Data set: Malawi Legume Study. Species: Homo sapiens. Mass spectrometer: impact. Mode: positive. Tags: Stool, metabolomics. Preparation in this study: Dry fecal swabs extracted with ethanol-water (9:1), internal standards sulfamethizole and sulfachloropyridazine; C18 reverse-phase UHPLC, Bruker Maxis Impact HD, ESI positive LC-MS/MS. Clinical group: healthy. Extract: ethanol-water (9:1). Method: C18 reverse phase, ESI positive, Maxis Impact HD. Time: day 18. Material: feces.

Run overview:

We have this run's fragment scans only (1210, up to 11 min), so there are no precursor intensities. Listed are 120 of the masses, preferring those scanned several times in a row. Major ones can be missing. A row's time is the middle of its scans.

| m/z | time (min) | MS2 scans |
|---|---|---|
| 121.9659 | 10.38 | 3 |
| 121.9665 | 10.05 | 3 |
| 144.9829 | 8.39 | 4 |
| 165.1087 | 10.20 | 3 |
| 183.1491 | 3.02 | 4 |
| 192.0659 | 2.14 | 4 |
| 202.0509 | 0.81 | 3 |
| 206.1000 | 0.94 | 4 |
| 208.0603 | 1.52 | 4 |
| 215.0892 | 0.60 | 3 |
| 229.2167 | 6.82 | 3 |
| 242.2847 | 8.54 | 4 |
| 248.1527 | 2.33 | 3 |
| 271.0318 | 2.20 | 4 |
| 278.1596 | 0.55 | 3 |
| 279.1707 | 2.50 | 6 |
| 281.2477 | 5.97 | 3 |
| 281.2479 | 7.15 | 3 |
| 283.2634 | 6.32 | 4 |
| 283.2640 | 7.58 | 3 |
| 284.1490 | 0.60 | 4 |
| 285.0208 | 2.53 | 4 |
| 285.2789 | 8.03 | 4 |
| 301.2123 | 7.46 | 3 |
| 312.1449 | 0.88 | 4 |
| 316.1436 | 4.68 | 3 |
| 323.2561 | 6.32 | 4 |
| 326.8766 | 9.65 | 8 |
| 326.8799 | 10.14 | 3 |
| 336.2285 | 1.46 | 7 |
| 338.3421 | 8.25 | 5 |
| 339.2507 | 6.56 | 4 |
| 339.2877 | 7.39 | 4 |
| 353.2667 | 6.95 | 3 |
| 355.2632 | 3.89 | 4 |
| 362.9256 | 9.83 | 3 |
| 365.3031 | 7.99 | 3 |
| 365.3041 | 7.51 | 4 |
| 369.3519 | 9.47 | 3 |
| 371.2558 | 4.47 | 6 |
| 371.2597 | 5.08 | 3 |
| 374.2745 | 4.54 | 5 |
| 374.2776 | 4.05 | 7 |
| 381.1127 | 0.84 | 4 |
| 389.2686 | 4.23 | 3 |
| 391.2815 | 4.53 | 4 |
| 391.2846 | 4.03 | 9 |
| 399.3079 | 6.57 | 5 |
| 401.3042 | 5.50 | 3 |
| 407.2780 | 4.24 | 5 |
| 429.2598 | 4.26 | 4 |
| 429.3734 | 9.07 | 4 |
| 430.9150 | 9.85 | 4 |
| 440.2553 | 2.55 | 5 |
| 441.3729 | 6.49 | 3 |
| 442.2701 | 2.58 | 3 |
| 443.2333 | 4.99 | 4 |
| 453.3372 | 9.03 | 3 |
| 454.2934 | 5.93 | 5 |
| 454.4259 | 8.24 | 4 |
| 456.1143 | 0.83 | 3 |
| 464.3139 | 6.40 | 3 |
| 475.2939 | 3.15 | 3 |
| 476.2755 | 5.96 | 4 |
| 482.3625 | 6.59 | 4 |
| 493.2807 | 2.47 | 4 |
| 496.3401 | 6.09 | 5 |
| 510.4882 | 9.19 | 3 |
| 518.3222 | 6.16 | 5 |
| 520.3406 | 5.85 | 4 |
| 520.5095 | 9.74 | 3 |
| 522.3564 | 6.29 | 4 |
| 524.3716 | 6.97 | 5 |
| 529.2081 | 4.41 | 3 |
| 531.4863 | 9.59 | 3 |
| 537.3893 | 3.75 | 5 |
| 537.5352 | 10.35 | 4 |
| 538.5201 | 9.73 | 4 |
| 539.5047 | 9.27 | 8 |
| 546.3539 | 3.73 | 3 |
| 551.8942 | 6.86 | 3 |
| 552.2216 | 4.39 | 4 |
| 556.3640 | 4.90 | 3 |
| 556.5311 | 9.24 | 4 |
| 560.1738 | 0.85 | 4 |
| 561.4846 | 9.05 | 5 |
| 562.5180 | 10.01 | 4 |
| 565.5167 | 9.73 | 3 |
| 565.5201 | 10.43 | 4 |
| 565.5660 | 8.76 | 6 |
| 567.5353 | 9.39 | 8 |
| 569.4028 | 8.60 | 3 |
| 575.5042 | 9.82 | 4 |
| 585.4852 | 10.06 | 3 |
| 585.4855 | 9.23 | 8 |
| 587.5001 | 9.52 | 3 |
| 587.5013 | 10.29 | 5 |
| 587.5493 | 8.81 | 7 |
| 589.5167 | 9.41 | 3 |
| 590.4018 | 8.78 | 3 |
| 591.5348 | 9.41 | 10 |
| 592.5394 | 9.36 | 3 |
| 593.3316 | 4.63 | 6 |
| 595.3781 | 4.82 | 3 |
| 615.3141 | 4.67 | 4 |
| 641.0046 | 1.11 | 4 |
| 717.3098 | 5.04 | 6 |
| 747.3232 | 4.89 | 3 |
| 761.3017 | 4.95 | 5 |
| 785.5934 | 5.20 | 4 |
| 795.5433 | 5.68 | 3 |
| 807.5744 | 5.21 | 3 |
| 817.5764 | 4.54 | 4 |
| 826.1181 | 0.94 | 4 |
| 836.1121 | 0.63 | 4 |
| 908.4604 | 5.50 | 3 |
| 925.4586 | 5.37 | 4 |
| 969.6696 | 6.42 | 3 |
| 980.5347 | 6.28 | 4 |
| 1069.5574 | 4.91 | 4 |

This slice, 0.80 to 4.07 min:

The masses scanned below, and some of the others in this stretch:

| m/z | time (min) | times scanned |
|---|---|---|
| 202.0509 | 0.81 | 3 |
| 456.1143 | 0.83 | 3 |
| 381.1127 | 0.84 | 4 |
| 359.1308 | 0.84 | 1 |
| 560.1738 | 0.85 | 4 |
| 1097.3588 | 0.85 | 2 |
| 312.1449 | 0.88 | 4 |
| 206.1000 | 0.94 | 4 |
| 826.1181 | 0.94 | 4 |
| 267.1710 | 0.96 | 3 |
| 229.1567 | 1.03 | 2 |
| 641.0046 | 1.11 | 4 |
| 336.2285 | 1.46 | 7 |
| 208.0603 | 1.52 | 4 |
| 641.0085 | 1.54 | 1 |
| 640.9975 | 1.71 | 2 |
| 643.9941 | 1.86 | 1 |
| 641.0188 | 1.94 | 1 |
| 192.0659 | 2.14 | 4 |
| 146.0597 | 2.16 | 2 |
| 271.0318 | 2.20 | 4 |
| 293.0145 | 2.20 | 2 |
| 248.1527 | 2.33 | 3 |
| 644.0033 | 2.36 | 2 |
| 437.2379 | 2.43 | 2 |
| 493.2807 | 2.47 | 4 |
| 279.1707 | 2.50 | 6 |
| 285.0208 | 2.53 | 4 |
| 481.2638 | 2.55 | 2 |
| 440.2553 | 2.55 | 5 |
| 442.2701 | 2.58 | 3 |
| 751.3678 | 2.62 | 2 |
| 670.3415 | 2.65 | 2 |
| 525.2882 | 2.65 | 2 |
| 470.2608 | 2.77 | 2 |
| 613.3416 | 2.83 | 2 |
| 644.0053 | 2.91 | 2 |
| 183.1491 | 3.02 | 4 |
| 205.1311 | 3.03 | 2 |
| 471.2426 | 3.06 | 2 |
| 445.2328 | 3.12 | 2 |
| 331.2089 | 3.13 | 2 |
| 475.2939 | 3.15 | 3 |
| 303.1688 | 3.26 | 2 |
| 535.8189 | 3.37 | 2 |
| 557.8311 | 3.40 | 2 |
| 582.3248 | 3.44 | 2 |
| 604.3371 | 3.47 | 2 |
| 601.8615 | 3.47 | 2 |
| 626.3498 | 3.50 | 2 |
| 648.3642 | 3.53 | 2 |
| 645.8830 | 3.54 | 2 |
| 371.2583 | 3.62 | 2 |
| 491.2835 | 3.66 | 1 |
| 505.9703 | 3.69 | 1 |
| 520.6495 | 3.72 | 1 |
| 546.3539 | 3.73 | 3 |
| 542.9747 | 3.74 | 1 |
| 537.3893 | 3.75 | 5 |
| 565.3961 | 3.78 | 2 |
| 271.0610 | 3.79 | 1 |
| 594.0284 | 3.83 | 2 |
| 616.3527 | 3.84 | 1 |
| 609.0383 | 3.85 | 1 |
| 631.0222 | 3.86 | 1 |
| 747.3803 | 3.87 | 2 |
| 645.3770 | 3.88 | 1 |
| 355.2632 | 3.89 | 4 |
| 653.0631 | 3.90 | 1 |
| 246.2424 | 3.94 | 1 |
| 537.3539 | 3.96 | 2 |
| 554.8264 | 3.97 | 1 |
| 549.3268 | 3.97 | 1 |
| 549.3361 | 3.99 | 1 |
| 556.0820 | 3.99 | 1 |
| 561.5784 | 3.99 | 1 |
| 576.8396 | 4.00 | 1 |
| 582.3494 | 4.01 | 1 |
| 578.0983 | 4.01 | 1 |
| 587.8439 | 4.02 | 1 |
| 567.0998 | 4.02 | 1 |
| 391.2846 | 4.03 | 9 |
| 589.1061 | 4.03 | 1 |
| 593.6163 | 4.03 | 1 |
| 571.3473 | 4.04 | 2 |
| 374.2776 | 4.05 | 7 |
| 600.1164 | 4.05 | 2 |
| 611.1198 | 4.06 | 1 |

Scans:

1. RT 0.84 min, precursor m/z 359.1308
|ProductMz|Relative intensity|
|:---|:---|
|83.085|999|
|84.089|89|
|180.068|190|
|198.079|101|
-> [2M+H]+ of C6H13NO3S; best candidate, uncertain: Cyclamate, O=S(=O)(O)NC1CCCCC1. This ion alone may not settle the call.
Peaks: m/z 83.085 C6H11+ | m/z 180.068 C6H14NO3S+ | m/z 198.079 C6H16NO4S+

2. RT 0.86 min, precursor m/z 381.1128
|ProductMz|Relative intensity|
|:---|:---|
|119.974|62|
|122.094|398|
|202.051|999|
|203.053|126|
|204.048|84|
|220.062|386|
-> Appears at about the same time as scan 1, and together they fit one molecule, C6H13NO3S, as [2M+H]+ there and [2M+Na]+ here. So this ion is probably C12H26N2NaO6S2+.
Peaks: m/z 119.974 C2H2NO3S+ | m/z 122.094 C6H13NNa+ | m/z 220.062 C6H15NNaO4S+

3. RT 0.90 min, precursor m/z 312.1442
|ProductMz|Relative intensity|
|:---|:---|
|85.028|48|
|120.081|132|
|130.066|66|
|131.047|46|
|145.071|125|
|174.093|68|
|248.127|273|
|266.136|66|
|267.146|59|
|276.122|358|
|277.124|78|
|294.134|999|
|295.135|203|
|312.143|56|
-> Likely formula C15H21NO6 ([M+H]+, ion C15H22NO6+).
Peaks: m/z 85.028 C4H5O2+ | m/z 120.081 C8H10N+ | m/z 130.066 C9H8N+ | m/z 248.127 C14H18NO3+ | m/z 276.122 C15H18NO4+ | m/z 294.134 C15H20NO5+ | m/z 312.143 C15H22NO6+ precursor
Possible structures for C15H21NO6 [M+H]+ (probability): 14% CC1OC(O)(CNC(Cc2ccccc2)C(=O)O)C(O)C1O (in silico) | 3% CC1OC(O)C(NC(Cc2ccccc2)C(=O)O)C(O)C1O (in silico) | 83% other

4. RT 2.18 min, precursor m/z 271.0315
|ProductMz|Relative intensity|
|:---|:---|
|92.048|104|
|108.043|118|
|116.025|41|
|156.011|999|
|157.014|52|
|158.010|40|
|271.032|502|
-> Putatively sulfamethizole (C9H10N4O2S2, [M+H]+): c1(S(=O)(=O)Nc2nnc(C)s2)ccc(N)cc1.
Peaks: m/z 156.011 C6H6NO2S+ from *S(=O)(=O)c1ccc(N)cc1 | m/z 158.010 C6H8NS2+ | m/z 271.032 C9H11N4O2S2+ precursor

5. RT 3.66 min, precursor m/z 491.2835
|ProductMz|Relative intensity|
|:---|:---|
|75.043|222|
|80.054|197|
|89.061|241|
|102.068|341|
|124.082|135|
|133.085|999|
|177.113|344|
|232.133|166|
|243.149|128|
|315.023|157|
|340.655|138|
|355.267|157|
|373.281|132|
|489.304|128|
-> By mass alone: 89.061 C4H9O2+, 75.043 C3H7O2+. Commonly read as 89.061 (polyethylene glycol unit), though other structures fit.

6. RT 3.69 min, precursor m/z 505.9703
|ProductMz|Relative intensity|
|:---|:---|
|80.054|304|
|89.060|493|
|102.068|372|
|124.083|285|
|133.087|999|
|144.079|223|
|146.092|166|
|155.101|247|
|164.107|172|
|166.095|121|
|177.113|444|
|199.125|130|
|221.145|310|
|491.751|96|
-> By mass alone: 133.087 C6H13O3+, 89.060 C4H9O2+. Commonly read as 133.087 (polyethylene glycol unit), 89.060 (polyethylene glycol unit), though other structures fit.

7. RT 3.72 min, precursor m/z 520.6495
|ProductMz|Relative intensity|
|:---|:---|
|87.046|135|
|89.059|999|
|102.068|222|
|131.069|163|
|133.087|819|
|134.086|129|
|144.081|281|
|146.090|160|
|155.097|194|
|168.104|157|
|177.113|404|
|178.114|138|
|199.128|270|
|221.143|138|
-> By mass alone: 144.081 C10H10N+, 89.059 C4H9O2+. Commonly read as 89.059 (polyethylene glycol unit), though other structures fit.

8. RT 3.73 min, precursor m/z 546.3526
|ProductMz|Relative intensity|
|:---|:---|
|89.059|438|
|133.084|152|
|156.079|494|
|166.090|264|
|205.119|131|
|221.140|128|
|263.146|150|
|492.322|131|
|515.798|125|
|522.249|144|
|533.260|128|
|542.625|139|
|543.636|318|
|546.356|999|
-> Ion formula C30H48N3O6+; adduct and structure open. A better scan would help confirm this.

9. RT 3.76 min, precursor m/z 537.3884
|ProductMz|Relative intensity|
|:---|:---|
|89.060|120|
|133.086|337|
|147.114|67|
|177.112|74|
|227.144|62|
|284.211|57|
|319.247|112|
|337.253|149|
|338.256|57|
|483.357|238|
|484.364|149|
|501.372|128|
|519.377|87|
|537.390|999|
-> Likely Lys-CA, CC(CCC(=O)NC(CCCCN)C(=O)O)C1CCC2C3C(O)CC4CC(O)CCC4(C)C3CC(O)C12C or a close isomer (C30H52N2O6, [M+H]+).
Peaks: m/z 227.144 C16H19O+ | m/z 319.247 C17H35O5+ | m/z 483.357 C30H47N2O3+ | m/z 484.364 C27H50NO6+ | m/z 501.372 C30H49N2O4+ | m/z 519.377 C30H51N2O5+ | m/z 537.390 C30H53N2O6+ precursor
Possible structures for C30H52N2O6 [M+H]+ (probability): 32% Lys-CA, CC(CCC(=O)NC(CCCCN)C(=O)O)C1CCC2C3C(O)CC4CC(O)CCC4(C)C3CC(O)C12C | 3% CC(CCC(=O)NC(CCCCN)C(=O)O)C1C(O)CC2C3C(O)CC4CC(O)CCC4(C)C3CCC21C (in silico) | 65% other

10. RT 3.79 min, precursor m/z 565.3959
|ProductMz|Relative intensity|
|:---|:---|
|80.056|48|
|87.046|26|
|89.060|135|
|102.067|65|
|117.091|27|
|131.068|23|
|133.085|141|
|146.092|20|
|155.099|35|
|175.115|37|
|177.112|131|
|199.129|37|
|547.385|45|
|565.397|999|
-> Mass differences fit H2O to 547.385. By mass alone: 89.060 C4H9O2+. Commonly read as 89.060 (polyethylene glycol unit), though other structures fit.

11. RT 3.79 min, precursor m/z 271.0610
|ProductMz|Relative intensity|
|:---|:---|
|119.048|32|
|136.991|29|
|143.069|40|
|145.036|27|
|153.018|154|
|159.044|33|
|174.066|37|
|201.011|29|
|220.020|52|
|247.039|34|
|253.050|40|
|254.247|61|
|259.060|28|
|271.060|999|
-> Ion formula probably C15H11O5+.

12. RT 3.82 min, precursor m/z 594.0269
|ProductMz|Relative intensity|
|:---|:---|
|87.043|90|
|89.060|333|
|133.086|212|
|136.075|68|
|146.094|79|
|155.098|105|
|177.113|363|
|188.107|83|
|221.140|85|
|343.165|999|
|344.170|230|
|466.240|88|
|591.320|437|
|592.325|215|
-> By mass alone: 89.060 C4H9O2+, 87.043 C4H7O2+. Commonly read as 89.060 (polyethylene glycol unit), though other structures fit.

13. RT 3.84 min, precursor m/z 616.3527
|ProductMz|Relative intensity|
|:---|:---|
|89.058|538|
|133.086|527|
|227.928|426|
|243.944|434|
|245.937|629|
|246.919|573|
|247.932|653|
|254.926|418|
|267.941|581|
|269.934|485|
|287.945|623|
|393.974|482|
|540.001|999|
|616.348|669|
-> Ion formula probably C35H46N5O5+. A better scan would help confirm this. Some main peaks are unassigned, so the spectrum may be mixed.

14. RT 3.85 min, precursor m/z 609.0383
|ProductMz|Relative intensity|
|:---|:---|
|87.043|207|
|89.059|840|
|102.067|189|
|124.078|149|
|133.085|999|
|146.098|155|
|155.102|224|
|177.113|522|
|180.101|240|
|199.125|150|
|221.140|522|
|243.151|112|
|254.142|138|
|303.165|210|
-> By mass alone: 146.098 C10H12N+, 89.059 C4H9O2+, 87.043 C4H7O2+. Commonly read as 89.059 (polyethylene glycol unit), though other structures fit.

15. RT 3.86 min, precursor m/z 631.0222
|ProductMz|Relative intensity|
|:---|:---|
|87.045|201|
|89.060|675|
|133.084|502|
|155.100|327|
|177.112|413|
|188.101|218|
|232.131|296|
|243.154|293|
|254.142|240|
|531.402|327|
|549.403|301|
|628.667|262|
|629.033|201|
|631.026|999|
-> By mass alone: 89.060 C4H9O2+, 87.045 C4H7O2+. Commonly read as 89.060 (polyethylene glycol unit), though other structures fit.

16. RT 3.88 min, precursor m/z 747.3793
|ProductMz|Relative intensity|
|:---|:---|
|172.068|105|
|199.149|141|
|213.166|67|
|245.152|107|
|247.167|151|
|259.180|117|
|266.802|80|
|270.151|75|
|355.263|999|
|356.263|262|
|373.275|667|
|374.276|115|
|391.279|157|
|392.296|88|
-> Likely formula C36H58O16 ([M+H]+, ion C36H59O16+).
Peaks: m/z 199.149 C15H19+ | m/z 245.152 C16H21O2+ | m/z 355.263 C24H35O2+ | m/z 373.275 C24H37O3+

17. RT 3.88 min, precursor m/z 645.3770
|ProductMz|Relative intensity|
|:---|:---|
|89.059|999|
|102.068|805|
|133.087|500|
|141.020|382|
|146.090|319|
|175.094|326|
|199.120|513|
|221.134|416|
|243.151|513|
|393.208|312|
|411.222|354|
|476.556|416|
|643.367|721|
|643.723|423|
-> By mass alone: 89.059 C4H9O2+. Commonly read as 89.059 (polyethylene glycol unit), though other structures fit.

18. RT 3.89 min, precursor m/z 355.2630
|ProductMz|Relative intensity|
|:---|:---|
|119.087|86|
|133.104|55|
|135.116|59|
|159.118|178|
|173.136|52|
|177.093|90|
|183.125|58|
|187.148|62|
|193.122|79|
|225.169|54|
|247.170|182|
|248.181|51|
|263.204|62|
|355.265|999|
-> Ion formula probably C24H35O2+. May be an in-source fragment.

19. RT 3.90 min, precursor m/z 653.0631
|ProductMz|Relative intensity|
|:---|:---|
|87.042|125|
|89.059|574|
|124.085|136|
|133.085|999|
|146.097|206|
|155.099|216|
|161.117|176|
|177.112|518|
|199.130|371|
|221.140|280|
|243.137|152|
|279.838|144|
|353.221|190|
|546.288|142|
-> By mass alone: 146.097 C10H12N+, 89.059 C4H9O2+. Commonly read as 89.059 (polyethylene glycol unit), though other structures fit.

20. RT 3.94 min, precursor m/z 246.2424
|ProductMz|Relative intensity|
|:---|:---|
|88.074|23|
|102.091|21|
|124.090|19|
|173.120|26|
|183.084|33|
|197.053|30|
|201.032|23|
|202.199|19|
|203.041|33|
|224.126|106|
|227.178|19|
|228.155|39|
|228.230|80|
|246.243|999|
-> Ion formula probably C14H32NO2+.

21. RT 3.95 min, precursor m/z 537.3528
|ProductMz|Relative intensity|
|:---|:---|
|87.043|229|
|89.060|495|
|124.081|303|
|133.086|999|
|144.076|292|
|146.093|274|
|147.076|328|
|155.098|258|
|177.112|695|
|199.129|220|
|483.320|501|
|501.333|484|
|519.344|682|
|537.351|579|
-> Likely Gln-CA, CC(CCC(=O)NC(CCC(N)=O)C(=O)O)C1CCC2C3C(O)CC4CC(O)CCC4(C)C3CC(O)C12C or a close isomer (C29H48N2O7, [M+H]+).
Peaks: m/z 87.043 C4H7O2+ | m/z 147.076 C5H11N2O3+ | m/z 483.320 C29H43N2O4+ | m/z 501.333 C29H45N2O5+ | m/z 519.344 C29H47N2O6+ | m/z 537.351 C29H49N2O7+ precursor

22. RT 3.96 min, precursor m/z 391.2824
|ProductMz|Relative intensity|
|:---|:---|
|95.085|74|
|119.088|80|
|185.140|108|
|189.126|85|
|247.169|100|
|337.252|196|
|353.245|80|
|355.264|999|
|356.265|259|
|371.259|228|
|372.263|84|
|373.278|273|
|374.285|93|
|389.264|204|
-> Ion formula probably C24H39O4+. Likely class: Steroids and steroid derivatives.
Peaks: m/z 95.085 C7H11+ | m/z 247.169 C16H23O2+ | m/z 337.252 C24H33O+ | m/z 355.264 C24H35O2+

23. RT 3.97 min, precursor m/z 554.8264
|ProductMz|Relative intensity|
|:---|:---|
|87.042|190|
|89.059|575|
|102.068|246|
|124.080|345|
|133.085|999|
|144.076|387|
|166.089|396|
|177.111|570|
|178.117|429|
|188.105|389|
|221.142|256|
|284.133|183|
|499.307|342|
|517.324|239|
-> By mass alone: 144.076 C5H10N3O2+, 89.059 C4H9O2+. Commonly read as 89.059 (polyethylene glycol unit), though other structures fit.

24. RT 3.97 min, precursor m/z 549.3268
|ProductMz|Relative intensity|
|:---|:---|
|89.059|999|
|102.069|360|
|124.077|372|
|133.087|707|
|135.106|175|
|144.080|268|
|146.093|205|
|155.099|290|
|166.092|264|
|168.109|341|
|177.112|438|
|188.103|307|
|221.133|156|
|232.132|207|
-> By mass alone: 89.059 C4H9O2+. Commonly read as 89.059 (polyethylene glycol unit), though other structures fit.

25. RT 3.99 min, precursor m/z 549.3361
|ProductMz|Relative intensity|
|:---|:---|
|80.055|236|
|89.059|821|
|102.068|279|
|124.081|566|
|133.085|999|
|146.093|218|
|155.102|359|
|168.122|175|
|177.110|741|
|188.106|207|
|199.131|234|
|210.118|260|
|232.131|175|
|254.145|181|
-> By mass alone: 89.059 C4H9O2+. Commonly read as 89.059 (polyethylene glycol unit), though other structures fit.

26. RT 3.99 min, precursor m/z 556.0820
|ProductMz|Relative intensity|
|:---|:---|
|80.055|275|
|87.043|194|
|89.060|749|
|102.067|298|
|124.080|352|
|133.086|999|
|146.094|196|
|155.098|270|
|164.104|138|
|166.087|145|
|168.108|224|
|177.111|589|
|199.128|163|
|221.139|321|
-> By mass alone: 89.060 C4H9O2+, 87.043 C4H7O2+. Commonly read as 89.060 (polyethylene glycol unit), though other structures fit.

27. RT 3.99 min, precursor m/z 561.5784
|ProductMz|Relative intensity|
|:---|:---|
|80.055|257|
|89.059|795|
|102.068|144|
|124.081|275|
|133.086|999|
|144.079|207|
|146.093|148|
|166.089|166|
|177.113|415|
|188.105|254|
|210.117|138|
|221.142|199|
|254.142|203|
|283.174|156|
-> By mass alone: 89.059 C4H9O2+. Commonly read as 89.059 (polyethylene glycol unit), though other structures fit.

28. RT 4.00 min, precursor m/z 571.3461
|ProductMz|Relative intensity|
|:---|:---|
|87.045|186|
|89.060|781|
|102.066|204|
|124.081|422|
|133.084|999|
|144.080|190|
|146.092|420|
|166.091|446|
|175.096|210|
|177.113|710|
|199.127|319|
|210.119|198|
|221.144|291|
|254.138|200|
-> Ion formula probably C30H51O10+. A better scan would help confirm this.

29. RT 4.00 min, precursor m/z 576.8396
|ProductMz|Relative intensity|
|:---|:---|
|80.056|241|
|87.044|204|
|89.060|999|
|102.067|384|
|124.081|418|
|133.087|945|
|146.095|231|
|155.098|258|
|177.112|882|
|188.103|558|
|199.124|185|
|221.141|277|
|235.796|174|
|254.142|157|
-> By mass alone: 89.060 C4H9O2+, 87.044 C4H7O2+. Commonly read as 89.060 (polyethylene glycol unit), though other structures fit.

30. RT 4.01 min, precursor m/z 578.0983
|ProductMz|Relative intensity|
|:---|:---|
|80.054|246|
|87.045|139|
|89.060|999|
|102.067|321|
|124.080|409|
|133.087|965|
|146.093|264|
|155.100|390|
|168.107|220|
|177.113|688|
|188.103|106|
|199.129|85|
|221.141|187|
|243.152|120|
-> By mass alone: 133.087 C6H13O3+, 89.060 C4H9O2+, 87.045 C4H7O2+. Commonly read as 133.087 (polyethylene glycol unit), 89.060 (polyethylene glycol unit), though other structures fit.

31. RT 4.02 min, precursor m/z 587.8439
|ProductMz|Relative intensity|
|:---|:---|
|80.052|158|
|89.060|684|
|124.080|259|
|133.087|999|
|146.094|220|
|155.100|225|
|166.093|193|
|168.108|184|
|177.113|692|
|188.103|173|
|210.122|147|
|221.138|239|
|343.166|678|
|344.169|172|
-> By mass alone: 133.087 C6H13O3+, 89.060 C4H9O2+. Commonly read as 133.087 (polyethylene glycol unit), 89.060 (polyethylene glycol unit), though other structures fit.

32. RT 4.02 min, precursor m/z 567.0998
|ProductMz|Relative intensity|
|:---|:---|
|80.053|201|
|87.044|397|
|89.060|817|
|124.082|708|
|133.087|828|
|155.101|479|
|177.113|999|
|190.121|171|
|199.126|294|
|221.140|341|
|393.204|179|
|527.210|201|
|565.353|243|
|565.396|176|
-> By mass alone: 89.060 C4H9O2+, 87.044 C4H7O2+. Commonly read as 89.060 (polyethylene glycol unit), though other structures fit.

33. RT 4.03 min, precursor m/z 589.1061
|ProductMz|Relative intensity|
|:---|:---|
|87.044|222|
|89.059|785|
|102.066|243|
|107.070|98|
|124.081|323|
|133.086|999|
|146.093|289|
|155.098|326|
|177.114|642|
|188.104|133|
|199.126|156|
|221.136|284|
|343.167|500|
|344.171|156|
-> By mass alone: 107.070 C4H11O3+, 89.059 C4H9O2+, 87.044 C4H7O2+. Commonly read as 89.059 (polyethylene glycol unit), though other structures fit.

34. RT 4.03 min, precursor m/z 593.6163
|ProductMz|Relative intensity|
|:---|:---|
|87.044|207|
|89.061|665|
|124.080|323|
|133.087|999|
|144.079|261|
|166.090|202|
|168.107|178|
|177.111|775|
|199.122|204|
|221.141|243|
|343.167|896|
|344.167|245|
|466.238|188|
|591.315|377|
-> By mass alone: 89.061 C4H9O2+, 87.044 C4H7O2+. Commonly read as 89.061 (polyethylene glycol unit), though other structures fit.

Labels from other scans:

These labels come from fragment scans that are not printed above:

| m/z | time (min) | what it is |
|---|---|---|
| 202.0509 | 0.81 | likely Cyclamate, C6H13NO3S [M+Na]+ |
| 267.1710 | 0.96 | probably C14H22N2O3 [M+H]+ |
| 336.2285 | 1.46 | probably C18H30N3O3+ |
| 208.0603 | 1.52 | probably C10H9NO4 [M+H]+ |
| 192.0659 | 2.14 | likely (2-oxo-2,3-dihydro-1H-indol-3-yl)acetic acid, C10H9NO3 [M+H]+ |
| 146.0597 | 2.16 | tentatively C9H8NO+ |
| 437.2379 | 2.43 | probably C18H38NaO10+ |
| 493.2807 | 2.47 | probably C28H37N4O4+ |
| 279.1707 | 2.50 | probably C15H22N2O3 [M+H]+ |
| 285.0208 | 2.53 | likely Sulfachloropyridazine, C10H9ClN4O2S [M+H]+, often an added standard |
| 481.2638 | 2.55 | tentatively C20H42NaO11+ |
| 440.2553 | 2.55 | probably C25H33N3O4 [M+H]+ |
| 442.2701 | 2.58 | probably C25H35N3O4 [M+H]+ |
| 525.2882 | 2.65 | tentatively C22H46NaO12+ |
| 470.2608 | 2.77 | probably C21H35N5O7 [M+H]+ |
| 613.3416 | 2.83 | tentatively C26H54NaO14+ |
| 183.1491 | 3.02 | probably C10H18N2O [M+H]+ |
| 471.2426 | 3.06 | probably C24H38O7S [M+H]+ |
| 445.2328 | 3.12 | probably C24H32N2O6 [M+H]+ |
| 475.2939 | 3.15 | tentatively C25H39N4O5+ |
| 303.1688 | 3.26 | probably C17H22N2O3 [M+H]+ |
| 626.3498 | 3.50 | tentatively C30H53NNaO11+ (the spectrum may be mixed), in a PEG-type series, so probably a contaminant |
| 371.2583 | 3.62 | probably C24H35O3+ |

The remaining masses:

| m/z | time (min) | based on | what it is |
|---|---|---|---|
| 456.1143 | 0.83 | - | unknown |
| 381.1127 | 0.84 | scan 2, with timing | probably [2M+Na]+ of the molecule that gives 202.0509 (likely Cyclamate) |
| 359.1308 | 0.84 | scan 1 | tentatively Cyclamate, C6H13NO3S [2M+H]+ |
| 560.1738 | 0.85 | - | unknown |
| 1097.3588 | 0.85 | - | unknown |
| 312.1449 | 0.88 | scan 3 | probably C15H21NO6 [M+H]+ |
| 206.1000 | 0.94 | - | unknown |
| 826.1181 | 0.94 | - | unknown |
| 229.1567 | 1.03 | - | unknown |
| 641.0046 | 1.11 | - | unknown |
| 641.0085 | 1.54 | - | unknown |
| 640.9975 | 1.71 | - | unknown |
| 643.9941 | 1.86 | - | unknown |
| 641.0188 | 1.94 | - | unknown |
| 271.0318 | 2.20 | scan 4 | putatively sulfamethizole, C9H10N4O2S2 [M+H]+, often an added standard |
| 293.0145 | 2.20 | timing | probably [M+Na]+ of the molecule that gives 271.0318 (putatively sulfamethizole), often an added standard |
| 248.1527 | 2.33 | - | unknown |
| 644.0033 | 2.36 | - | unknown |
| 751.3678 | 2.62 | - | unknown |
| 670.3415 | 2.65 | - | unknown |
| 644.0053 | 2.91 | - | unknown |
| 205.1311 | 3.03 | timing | probably [M+Na]+ of the molecule that gives 183.1491 (C10H18N2O) |
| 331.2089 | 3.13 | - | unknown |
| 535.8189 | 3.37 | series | likely an ethoxylated polymer, in a series with steps of C2H4O |
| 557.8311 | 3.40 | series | likely an ethoxylated polymer, in a series with steps of C2H4O |
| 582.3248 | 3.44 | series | likely an ethoxylated polymer, in a series with steps of C2H4O |
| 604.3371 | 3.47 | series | likely an ethoxylated polymer, in a series with steps of C2H4O |
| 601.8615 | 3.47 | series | likely an ethoxylated polymer, in a series with steps of C2H4O |
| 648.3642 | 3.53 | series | likely an ethoxylated polymer, in a series with steps of C2H4O |
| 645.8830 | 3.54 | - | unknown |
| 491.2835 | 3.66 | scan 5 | unknown |
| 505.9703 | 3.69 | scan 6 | unknown |
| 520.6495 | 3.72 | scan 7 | unknown |
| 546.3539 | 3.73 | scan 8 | probably C30H48N3O6+ |
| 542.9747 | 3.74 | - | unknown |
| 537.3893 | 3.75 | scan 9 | likely Lys-CA or an isomer, C30H52N2O6 [M+H]+ |
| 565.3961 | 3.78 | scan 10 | unknown |
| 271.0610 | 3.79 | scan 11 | tentatively C15H11O5+ |
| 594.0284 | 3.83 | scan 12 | unknown |
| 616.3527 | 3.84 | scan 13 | tentatively C35H46N5O5+ (the spectrum may be mixed) |
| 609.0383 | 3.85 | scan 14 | unknown |
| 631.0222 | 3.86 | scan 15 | unknown |
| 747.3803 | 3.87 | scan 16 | probably C36H58O16 [M+H]+ |
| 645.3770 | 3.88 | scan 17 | unknown |
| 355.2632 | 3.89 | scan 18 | tentatively C24H35O2+ |
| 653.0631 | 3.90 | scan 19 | unknown |
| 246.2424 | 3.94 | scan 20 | tentatively C14H32NO2+ |
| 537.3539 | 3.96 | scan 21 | likely Gln-CA or an isomer, C29H48N2O7 [M+H]+ |
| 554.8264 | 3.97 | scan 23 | unknown |
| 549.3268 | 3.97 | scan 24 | unknown |
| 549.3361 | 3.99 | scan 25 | unknown |
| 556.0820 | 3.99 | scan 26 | unknown |
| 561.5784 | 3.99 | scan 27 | unknown |
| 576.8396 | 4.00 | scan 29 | unknown |
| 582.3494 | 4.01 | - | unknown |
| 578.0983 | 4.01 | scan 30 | unknown |
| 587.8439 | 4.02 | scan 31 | unknown |
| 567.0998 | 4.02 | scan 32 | unknown |
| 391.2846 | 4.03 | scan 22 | tentatively C24H39O4+ |
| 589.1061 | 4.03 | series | likely an ethoxylated polymer, in a series with steps of C2H4O |
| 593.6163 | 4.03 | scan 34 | unknown |
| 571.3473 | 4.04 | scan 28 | tentatively C30H51O10+ |
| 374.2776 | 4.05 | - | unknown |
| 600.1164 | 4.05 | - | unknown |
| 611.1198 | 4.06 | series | likely an ethoxylated polymer, in a series with steps of C2H4O |

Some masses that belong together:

- At 0.81 min, 2 masses probably come from one molecule, likely Cyclamate (C6H13NO3S): 202.0509 [M+Na]+ and 381.1127 [2M+Na]+.
- At 2.20 min, 2 masses probably come from one molecule, putatively sulfamethizole (C9H10N4O2S2), often an added standard: 271.0318 [M+H]+ and 293.0145 [M+Na]+.
- At 3.02 min, 2 masses probably come from one molecule, C10H18N2O: 183.1491 [M+H]+ and 205.1311 [M+Na]+.